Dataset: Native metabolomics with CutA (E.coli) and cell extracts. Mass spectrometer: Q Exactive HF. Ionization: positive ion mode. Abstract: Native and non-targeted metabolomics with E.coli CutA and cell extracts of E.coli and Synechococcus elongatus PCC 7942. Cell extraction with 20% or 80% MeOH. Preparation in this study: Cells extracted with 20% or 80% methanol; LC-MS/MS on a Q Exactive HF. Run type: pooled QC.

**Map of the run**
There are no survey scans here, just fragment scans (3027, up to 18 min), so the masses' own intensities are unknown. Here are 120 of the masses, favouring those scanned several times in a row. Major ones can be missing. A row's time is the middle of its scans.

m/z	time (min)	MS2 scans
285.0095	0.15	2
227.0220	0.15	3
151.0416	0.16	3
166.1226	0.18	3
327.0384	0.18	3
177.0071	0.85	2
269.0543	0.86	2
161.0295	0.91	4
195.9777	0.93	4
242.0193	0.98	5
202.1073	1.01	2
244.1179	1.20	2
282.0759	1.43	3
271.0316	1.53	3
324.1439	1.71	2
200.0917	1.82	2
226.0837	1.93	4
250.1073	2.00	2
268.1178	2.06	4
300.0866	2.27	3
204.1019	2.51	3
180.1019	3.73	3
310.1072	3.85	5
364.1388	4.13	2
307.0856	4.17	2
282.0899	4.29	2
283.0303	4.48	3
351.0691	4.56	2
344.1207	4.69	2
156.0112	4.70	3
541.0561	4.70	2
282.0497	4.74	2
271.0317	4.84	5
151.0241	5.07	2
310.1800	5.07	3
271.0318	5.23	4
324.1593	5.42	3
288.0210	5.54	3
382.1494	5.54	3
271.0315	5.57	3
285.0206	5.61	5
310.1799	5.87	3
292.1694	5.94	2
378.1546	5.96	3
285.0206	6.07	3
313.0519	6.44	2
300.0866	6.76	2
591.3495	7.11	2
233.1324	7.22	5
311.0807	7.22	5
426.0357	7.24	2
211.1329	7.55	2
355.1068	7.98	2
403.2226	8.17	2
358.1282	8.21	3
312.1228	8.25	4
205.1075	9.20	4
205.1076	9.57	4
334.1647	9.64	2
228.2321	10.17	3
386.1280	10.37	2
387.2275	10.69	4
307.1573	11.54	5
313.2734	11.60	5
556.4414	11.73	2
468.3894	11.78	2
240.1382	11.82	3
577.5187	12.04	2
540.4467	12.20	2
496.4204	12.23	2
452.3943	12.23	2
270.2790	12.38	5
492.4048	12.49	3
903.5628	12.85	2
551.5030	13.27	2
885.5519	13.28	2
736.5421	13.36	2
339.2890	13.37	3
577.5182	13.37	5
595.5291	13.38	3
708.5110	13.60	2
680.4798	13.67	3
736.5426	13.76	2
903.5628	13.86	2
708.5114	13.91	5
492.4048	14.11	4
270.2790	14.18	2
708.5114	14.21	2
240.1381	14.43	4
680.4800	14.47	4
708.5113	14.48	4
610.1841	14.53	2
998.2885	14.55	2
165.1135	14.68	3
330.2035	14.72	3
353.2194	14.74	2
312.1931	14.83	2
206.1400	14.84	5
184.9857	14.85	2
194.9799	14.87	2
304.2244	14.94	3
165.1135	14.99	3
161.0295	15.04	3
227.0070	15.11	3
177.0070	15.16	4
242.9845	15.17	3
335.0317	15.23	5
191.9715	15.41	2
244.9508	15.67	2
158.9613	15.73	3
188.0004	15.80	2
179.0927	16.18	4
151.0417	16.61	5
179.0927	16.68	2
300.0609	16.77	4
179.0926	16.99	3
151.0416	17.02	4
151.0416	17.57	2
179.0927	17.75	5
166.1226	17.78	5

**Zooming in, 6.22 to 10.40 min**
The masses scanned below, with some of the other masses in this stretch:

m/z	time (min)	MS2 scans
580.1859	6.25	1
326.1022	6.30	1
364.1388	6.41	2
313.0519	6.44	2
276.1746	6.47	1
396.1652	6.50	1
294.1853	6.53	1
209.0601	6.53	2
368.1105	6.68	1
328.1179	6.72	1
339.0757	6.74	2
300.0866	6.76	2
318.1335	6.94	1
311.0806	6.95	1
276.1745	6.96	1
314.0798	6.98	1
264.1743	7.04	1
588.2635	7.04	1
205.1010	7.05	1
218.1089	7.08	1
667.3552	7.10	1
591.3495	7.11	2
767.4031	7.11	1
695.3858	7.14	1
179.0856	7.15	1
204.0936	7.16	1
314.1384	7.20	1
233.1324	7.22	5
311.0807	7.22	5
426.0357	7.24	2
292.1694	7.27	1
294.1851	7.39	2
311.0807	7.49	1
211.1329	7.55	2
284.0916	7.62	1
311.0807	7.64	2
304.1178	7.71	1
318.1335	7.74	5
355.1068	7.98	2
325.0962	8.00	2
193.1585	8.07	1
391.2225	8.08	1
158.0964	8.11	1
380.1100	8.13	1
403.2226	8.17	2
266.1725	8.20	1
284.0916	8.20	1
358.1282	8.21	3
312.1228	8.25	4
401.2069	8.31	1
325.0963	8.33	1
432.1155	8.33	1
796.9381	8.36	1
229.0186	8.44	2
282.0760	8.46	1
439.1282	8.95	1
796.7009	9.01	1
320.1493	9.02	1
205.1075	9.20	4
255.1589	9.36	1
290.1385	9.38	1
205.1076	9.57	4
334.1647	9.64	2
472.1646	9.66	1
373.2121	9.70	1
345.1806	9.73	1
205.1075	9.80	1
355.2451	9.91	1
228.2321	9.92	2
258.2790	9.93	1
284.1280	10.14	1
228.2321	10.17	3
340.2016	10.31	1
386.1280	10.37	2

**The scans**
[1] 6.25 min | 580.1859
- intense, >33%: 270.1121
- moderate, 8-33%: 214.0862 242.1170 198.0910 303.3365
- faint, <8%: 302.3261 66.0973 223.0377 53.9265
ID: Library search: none. Formula: undetermined.

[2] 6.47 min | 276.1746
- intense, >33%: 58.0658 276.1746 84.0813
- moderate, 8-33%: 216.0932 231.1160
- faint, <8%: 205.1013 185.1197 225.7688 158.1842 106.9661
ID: [M+H]+ of C20H21N; best candidate, uncertain: cyclobenzaprine, CN(C)CCC=C1c2ccccc2C=Cc2ccccc21. (p = 0.54). Class: Dibenzocycloheptenes.
Candidates, with the chance of each: cyclobenzaprine, CN(C)CCC=C1c2ccccc2C=Cc2ccccc21 as [M+H]+: 54%; E-10-Hydroxyamitriptyline, CN(C)CCC=C1c2ccccc2CC(O)c2ccccc21 as [M+H-H2O]+: 12%; none of these: 34%
Peaks: 276.1746 C20H22N+ precursor; 216.0932 C17H12+•; 205.1013 C16H13+ (C4H9N lost); 84.0813 C5H10N+; 58.0658 C3H8N+

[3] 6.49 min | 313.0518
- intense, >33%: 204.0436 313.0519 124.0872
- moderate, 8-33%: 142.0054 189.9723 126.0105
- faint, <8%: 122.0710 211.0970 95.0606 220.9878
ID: Composition C12H14ClN4O2S+; not identified further. (p = 0.99).
Peaks: 313.0519 C12H14ClN4O2S+ precursor; 189.9723 C6H5ClNO2S+; 142.0054 C6H5ClNO+; 126.0105 C6H5ClN+; 124.0872 C6H10N3+; 122.0710 C6H8N3+; 95.0606 C5H7N2+

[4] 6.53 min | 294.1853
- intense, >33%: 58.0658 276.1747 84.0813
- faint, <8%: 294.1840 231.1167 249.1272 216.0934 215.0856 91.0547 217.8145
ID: [M+H]+ of C20H23NO; a weak lead is E-10-Hydroxyamitriptyline, CN(C)CCC=C1c2ccccc2CC(O)c2ccccc21 or something close to it. (p = 0.51).
Candidates for C20H23NO [M+H]+, with the chance of each: E-10-Hydroxyamitriptyline, CN(C)CCC=C1c2ccccc2CC(O)c2ccccc21: 40%; CN(C)CCCC1(O)c2ccccc2C=Cc2ccccc21: 7%; none of these: 53%
Peaks: 294.1840 C20H24NO+ precursor; 276.1747 C20H22N+ (H2O lost); 249.1272 C18H17O+ (C2H7N lost); 231.1167 C18H15+; 84.0813 C5H10N+; 58.0658 C3H8N+

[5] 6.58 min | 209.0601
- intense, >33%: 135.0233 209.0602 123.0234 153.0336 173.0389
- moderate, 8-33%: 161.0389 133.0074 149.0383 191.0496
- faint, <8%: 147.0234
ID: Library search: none. Tentative formulas, best first: C14H9O2+, score 0.86. Losses from the precursor: 2 H2O to 173.0389.

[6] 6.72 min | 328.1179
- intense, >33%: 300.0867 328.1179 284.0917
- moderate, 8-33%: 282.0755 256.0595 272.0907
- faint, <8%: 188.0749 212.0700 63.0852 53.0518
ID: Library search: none. Formula: undetermined. Losses from the precursor: C2H4 to 300.0867, C2H6O to 282.0755.

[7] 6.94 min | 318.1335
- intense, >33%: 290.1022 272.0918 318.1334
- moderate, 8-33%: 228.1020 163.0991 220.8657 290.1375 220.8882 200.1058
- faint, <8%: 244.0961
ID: Likely formula C17H19NO5 ([M+H]+, ion C17H20NO5+). (p = 0.85).
Peaks: 318.1334 C17H20NO5+ precursor; 290.1022 C15H16NO5+ (C2H4 lost); 272.0918 C15H14NO4+ (C2H6O lost); 228.1020 C14H14NO2+ (C3H6O3 lost); 163.0991 C10H13NO+•

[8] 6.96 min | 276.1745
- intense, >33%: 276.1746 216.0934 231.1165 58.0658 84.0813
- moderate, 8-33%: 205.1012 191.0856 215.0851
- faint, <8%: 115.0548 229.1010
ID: Likely cyclobenzaprine, CN(C)CCC=C1c2ccccc2C=Cc2ccccc21 or a close isomer (C20H21N, [M+H]+). (p = 0.80).
Candidates for C20H21N [M+H]+, with the chance of each: cyclobenzaprine, CN(C)CCC=C1c2ccccc2C=Cc2ccccc21: 38%; none of these: 62%
Peaks: 276.1746 C20H22N+ precursor; 231.1165 C18H15+ (C2H7N lost); 216.0934 C17H12+•; 205.1012 C16H13+ (C4H9N lost); 191.0856 C15H11+ (C5H11N lost); 115.0548 C9H7+; 84.0813 C5H10N+; 58.0658 C3H8N+

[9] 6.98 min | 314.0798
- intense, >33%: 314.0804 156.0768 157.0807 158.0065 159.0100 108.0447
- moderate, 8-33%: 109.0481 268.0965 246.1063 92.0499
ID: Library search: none. Formula: undetermined. Low-mass fragments fit 156.0768 C6H10N3O2+, 108.0447 C6H6NO+, 92.0499 C6H6N+.

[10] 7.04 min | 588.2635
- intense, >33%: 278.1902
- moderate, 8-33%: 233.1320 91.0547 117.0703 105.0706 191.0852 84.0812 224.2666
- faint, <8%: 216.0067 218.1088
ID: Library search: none. Formula: undetermined. Low-mass fragments fit 117.0703 C9H9+, 91.0547 C7H7+, 84.0812 C5H10N+.

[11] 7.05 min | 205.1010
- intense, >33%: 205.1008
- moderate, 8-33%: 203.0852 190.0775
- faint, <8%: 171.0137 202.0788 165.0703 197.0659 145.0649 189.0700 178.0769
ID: Composition C16H13+; not identified further.

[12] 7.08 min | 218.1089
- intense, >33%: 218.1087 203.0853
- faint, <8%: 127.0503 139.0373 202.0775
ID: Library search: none. Tentative formulas, best first: C12H13FN3+, score 0.38.

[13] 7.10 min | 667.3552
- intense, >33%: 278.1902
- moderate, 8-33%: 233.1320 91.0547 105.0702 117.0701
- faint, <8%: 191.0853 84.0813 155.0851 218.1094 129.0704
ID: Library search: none. Formula: undetermined. Low-mass fragments fit 117.0701 C9H9+, 105.0702 C8H9+, 91.0547 C7H7+, 84.0813 C5H10N+.

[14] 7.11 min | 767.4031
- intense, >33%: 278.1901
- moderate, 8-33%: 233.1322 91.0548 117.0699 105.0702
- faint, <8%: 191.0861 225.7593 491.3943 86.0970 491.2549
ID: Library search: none. Formula: undetermined. Low-mass fragments fit 117.0699 C9H9+, 105.0702 C8H9+, 91.0548 C7H7+.

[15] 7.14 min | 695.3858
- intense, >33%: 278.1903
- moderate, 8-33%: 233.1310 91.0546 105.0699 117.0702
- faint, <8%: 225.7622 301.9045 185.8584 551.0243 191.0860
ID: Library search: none. Formula: undetermined. Low-mass fragments fit 117.0702 C9H9+, 105.0699 C8H9+, 91.0546 C7H7+.

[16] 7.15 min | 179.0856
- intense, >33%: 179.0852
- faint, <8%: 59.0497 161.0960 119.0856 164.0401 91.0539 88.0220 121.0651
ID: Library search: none. Formula: undetermined. Losses from the precursor: C3H9NO2 to 88.0220. Low-mass fragments fit 59.0497 C3H7O+.

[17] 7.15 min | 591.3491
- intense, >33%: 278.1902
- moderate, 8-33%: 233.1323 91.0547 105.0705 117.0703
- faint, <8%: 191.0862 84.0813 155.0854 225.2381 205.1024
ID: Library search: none. Formula: undetermined. Low-mass fragments fit 117.0703 C9H9+, 105.0705 C8H9+, 91.0547 C7H7+.

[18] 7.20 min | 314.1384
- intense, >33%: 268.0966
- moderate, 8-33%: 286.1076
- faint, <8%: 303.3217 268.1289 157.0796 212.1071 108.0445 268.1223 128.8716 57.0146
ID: [M+H]+ of C18H19NO4, probably Coumarin 314, CCOC(=O)c1cc2cc3c4c(c2oc1=O)CCCN4CCC3. (p = 0.88).
Candidates for C18H19NO4 [M+H]+, with the chance of each: Coumarin 314, CCOC(=O)c1cc2cc3c4c(c2oc1=O)CCCN4CCC3: 88%; none of these: 12%
Peaks: 286.1076 C16H16NO4+ (C2H4 lost); 268.0966 C16H14NO3+ (C2H6O lost)

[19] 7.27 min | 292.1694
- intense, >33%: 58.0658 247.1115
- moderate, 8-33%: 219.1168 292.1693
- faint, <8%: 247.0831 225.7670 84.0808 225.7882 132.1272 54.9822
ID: [M+H]+ of C20H21NO; best candidate, uncertain: Cotriptyline, CN(C)CC(=O)C=C1c2ccccc2CCc2ccccc21. (p = 0.52). Class: Dibenzocycloheptenes.
Candidates for C20H21NO [M+H]+, with the chance of each: Cotriptyline, CN(C)CC(=O)C=C1c2ccccc2CCc2ccccc21: 52%; 2-(2,5-diphenylfuran-3-yl)-N,N-dimethylethanamine, CN(C)CCc1cc(-c2ccccc2)oc1-c1ccccc1: 24%; none of these: 24%
Peaks: 292.1693 C20H22NO+ precursor; 247.1115 C18H15O+ (C2H7N lost); 219.1168 C17H15+ (C3H7NO lost); 58.0658 C3H8N+

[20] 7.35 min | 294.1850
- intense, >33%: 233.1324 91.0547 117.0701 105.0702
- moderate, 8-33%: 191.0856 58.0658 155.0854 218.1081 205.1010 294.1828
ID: [M+H]+ of C20H23NO, probably Amitriptylinoxide, C[N+](C)([O-])CCC=C1c2ccccc2CCc2ccccc21. (p = 0.82). Class: Dibenzocycloheptenes.
Candidates for C20H23NO [M+H]+, with the chance of each: Amitriptylinoxide, C[N+](C)([O-])CCC=C1c2ccccc2CCc2ccccc21: 82%; none of these: 18%
Peaks: 294.1828 C20H24NO+ precursor; 233.1324 C18H17+ from *CCC=C1c2ccccc2CCc2ccccc21; 205.1010 C16H13+ from *C=C1c2ccccc2CCc2ccccc21; 191.0856 C15H11+; 155.0854 C12H11+; 117.0701 C9H9+; 105.0702 C8H9+; 91.0547 C7H7+ benzyl/tropylium; 58.0658 C3H8N+ dimethyliminium

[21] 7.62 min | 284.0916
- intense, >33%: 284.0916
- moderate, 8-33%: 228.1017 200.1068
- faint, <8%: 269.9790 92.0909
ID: Ion formula probably C16H14NO4+. (p = 0.82).
Peaks: 284.0916 C16H14NO4+ precursor; 228.1017 C14H14NO2+ (C2O2 lost); 200.1068 C13H14NO+ (C3O3 lost)

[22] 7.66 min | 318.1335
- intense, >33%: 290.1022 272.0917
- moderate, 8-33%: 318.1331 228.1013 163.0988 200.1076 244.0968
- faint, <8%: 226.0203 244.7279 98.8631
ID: Likely formula C17H19NO5 ([M+H]+, ion C17H20NO5+). (p = 0.86).
Peaks: 318.1331 C17H20NO5+ precursor; 290.1022 C15H16NO5+ (C2H4 lost); 272.0917 C15H14NO4+ (C2H6O lost); 244.0968 C14H14NO3+ (C3H6O2 lost); 228.1013 C14H14NO2+ (C3H6O3 lost); 200.1076 C13H14NO+; 163.0988 C10H13NO+•

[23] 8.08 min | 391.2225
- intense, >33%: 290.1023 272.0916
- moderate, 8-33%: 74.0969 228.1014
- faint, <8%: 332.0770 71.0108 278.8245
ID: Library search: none. Tentative formulas, best first: C21H31N2O5+, score 0.15. Low-mass fragments fit 74.0969 C4H12N+.

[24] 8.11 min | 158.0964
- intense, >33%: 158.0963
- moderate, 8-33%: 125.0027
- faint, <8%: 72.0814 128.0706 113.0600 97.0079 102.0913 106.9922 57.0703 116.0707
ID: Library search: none. Formula: undetermined.

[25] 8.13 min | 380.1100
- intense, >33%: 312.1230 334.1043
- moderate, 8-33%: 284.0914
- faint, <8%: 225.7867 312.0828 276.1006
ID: Likely formula C19H19NO6 ([M+Na]+, ion C19H19NNaO6+). This ion alone may not settle the call. (p = 0.82).
Peaks: 312.1230 C18H18NO4+ (CHNaO2 lost); 284.0914 C16H14NO4+ (C3H5NaO2 lost); 276.1006 C16H15NNaO2+

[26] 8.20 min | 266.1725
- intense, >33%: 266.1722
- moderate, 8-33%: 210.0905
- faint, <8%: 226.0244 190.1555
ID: Composition C13H25NNaO3+; not identified further. This ion alone may not settle the call.

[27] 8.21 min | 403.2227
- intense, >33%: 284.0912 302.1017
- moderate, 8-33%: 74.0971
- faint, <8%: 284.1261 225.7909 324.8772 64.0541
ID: Ion formula probably C22H31N2O5+. Much of the strong signal is not assigned to this ion.

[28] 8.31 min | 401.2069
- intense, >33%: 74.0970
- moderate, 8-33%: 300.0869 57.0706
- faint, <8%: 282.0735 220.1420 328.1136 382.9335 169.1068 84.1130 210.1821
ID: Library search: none. Tentative formulas, best first: C22H29N2O5+, score 0.56. The first would be C22H28N2O5 as [M+H]+. Under C22H29N2O5+: assigned product ions: 300.0869 C16H14NO5+, 74.0970 C4H12N+, 57.0706 C4H9+.

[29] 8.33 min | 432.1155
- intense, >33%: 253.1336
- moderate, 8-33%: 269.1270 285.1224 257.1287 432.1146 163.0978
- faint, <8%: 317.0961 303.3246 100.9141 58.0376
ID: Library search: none. Tentative formulas, best first: C19H22N5O3S2+, score 0.40. Low-mass fragments fit 163.0978 C8H11N4+.

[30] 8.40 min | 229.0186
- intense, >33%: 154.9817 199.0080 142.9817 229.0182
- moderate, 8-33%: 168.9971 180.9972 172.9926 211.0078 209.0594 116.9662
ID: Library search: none. Formula: undetermined. Losses from the precursor: H2O to 211.0078, CH2O to 199.0080, C2H4O2 to 168.9971.

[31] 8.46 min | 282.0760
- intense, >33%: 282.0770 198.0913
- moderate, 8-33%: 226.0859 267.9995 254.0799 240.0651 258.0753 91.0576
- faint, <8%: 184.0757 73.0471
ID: Ion formula probably C16H12NO4+. (p = 0.84).
Peaks: 282.0770 C16H12NO4+ precursor; 240.0651 C14H10NO3+ (C2H2O lost); 226.0859 C14H12NO2+ (C2O2 lost); 198.0913 C13H12NO+ (C3O3 lost); 184.0757 C12H10NO+ (C4H2O3 lost)

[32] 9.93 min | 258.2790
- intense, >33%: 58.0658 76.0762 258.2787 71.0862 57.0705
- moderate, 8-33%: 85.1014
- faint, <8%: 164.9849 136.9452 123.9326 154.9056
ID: Likely formula C16H35NO ([M+H]+, ion C16H36NO+). (p = 0.99).
Peaks: 258.2787 C16H36NO+ precursor; 85.1014 C6H13+; 76.0762 C3H10NO+; 71.0862 C5H11+; 58.0658 C3H8N+; 57.0705 C4H9+

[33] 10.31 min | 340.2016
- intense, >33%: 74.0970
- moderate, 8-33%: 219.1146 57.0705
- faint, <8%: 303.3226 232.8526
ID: Ion formula probably C20H26N3O2+. (p = 0.54).
Peaks: 74.0970 C4H12N+; 57.0705 C4H9+

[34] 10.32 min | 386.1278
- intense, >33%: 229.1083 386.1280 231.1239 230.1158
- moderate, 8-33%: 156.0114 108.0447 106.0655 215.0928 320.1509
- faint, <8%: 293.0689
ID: Likely formula C18H19N5O3S ([M+H]+, ion C18H20N5O3S+). (p = 0.98). Class: Benzene and substituted derivatives.
Candidates for C18H19N5O3S [M+H]+, with the chance of each: Nc1ccc(S(=O)(=O)Nc2nc3ccccc3nc2N2CCOCC2)cc1: 11%; none of these: 89%
Peaks: 386.1280 C18H20N5O3S+ precursor; 320.1509 C18H18N5O+ (H2O2S lost); 231.1239 C12H15N4O+; 230.1158 C12H14N4O+•; 229.1083 C12H13N4O+; 215.0928 C11H11N4O+; 156.0114 C6H6NO2S+; 108.0447 C6H6NO+; 106.0655 C7H8N+

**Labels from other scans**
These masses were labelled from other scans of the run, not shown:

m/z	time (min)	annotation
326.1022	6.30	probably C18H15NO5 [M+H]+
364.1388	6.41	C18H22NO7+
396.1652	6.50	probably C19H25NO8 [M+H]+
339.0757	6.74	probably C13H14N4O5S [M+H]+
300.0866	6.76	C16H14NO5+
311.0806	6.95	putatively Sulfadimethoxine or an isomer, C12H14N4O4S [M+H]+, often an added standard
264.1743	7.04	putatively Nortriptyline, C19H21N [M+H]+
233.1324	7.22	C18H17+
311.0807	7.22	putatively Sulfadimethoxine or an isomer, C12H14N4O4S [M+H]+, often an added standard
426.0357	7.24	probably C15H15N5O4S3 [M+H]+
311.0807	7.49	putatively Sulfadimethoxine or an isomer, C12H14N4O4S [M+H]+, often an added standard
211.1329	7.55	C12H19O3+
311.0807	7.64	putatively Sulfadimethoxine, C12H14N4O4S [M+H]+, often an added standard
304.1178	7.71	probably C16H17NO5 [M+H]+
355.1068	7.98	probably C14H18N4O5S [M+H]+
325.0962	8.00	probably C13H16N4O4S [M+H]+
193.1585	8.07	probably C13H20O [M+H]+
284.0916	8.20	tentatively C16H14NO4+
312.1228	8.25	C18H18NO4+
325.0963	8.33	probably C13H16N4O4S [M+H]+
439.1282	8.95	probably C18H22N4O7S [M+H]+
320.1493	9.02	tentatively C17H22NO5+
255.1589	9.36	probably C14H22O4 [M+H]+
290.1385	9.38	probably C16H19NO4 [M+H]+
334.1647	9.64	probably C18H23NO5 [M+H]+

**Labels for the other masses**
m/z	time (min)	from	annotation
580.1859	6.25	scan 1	no label
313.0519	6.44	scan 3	C12H14ClN4O2S+
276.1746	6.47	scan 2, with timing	tentatively cyclobenzaprine, C20H21N [M+H]+, though it may just be [M+H-H2O]+ of the molecule that gives 294.1853 (tentatively E-10-Hydroxyamitriptyline or an isomer)
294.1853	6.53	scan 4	tentatively E-10-Hydroxyamitriptyline or an isomer, C20H23NO [M+H]+
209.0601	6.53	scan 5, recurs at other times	no label (perhaps background, or a peak's tail)
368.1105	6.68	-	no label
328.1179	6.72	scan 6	no label
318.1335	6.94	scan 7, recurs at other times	probably C17H19NO5 [M+H]+ (perhaps background, or a peak's tail)
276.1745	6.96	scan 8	likely cyclobenzaprine or an isomer, C20H21N [M+H]+
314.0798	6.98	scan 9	no label
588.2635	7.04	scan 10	no label
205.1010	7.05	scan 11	probably C16H13+
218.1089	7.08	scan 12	no label
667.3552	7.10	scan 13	no label
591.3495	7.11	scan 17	no label
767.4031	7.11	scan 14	no label
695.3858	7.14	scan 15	no label
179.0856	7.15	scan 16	no label
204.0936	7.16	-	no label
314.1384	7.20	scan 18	likely Coumarin 314, C18H19NO4 [M+H]+, usually a lab contaminant
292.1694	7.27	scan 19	tentatively Cotriptyline, C20H21NO [M+H]+
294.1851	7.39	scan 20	likely Amitriptylinoxide, C20H23NO [M+H]+
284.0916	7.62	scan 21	tentatively C16H14NO4+
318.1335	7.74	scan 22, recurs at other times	probably C17H19NO5 [M+H]+ (perhaps background, or a peak's tail)
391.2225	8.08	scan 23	no label
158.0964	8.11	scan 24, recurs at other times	no label (perhaps background, or a peak's tail)
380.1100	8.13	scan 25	probably C19H19NO6 [M+Na]+
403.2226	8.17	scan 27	tentatively C22H31N2O5+ (the spectrum may be mixed)
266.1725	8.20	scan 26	probably C13H25NNaO3+
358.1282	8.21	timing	probably [M+H]+ of the molecule that gives 380.1100 (C19H19NO6)
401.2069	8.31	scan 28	no label
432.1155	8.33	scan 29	no label
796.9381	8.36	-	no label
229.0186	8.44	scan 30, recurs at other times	no label (perhaps background, or a peak's tail)
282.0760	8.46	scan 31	tentatively C16H12NO4+
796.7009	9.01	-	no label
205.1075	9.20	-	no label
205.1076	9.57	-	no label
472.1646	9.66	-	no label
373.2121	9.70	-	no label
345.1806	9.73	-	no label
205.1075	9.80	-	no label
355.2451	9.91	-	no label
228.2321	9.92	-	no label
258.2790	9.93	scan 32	probably C16H35NO [M+H]+
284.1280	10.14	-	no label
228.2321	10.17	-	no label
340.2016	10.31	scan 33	tentatively C20H26N3O2+
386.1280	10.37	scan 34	probably C18H19N5O3S [M+H]+

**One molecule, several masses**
- At 8.13 min, 2 masses probably come from one molecule, C19H19NO6: 380.1100 [M+Na]+ and 358.1282 [M+H]+.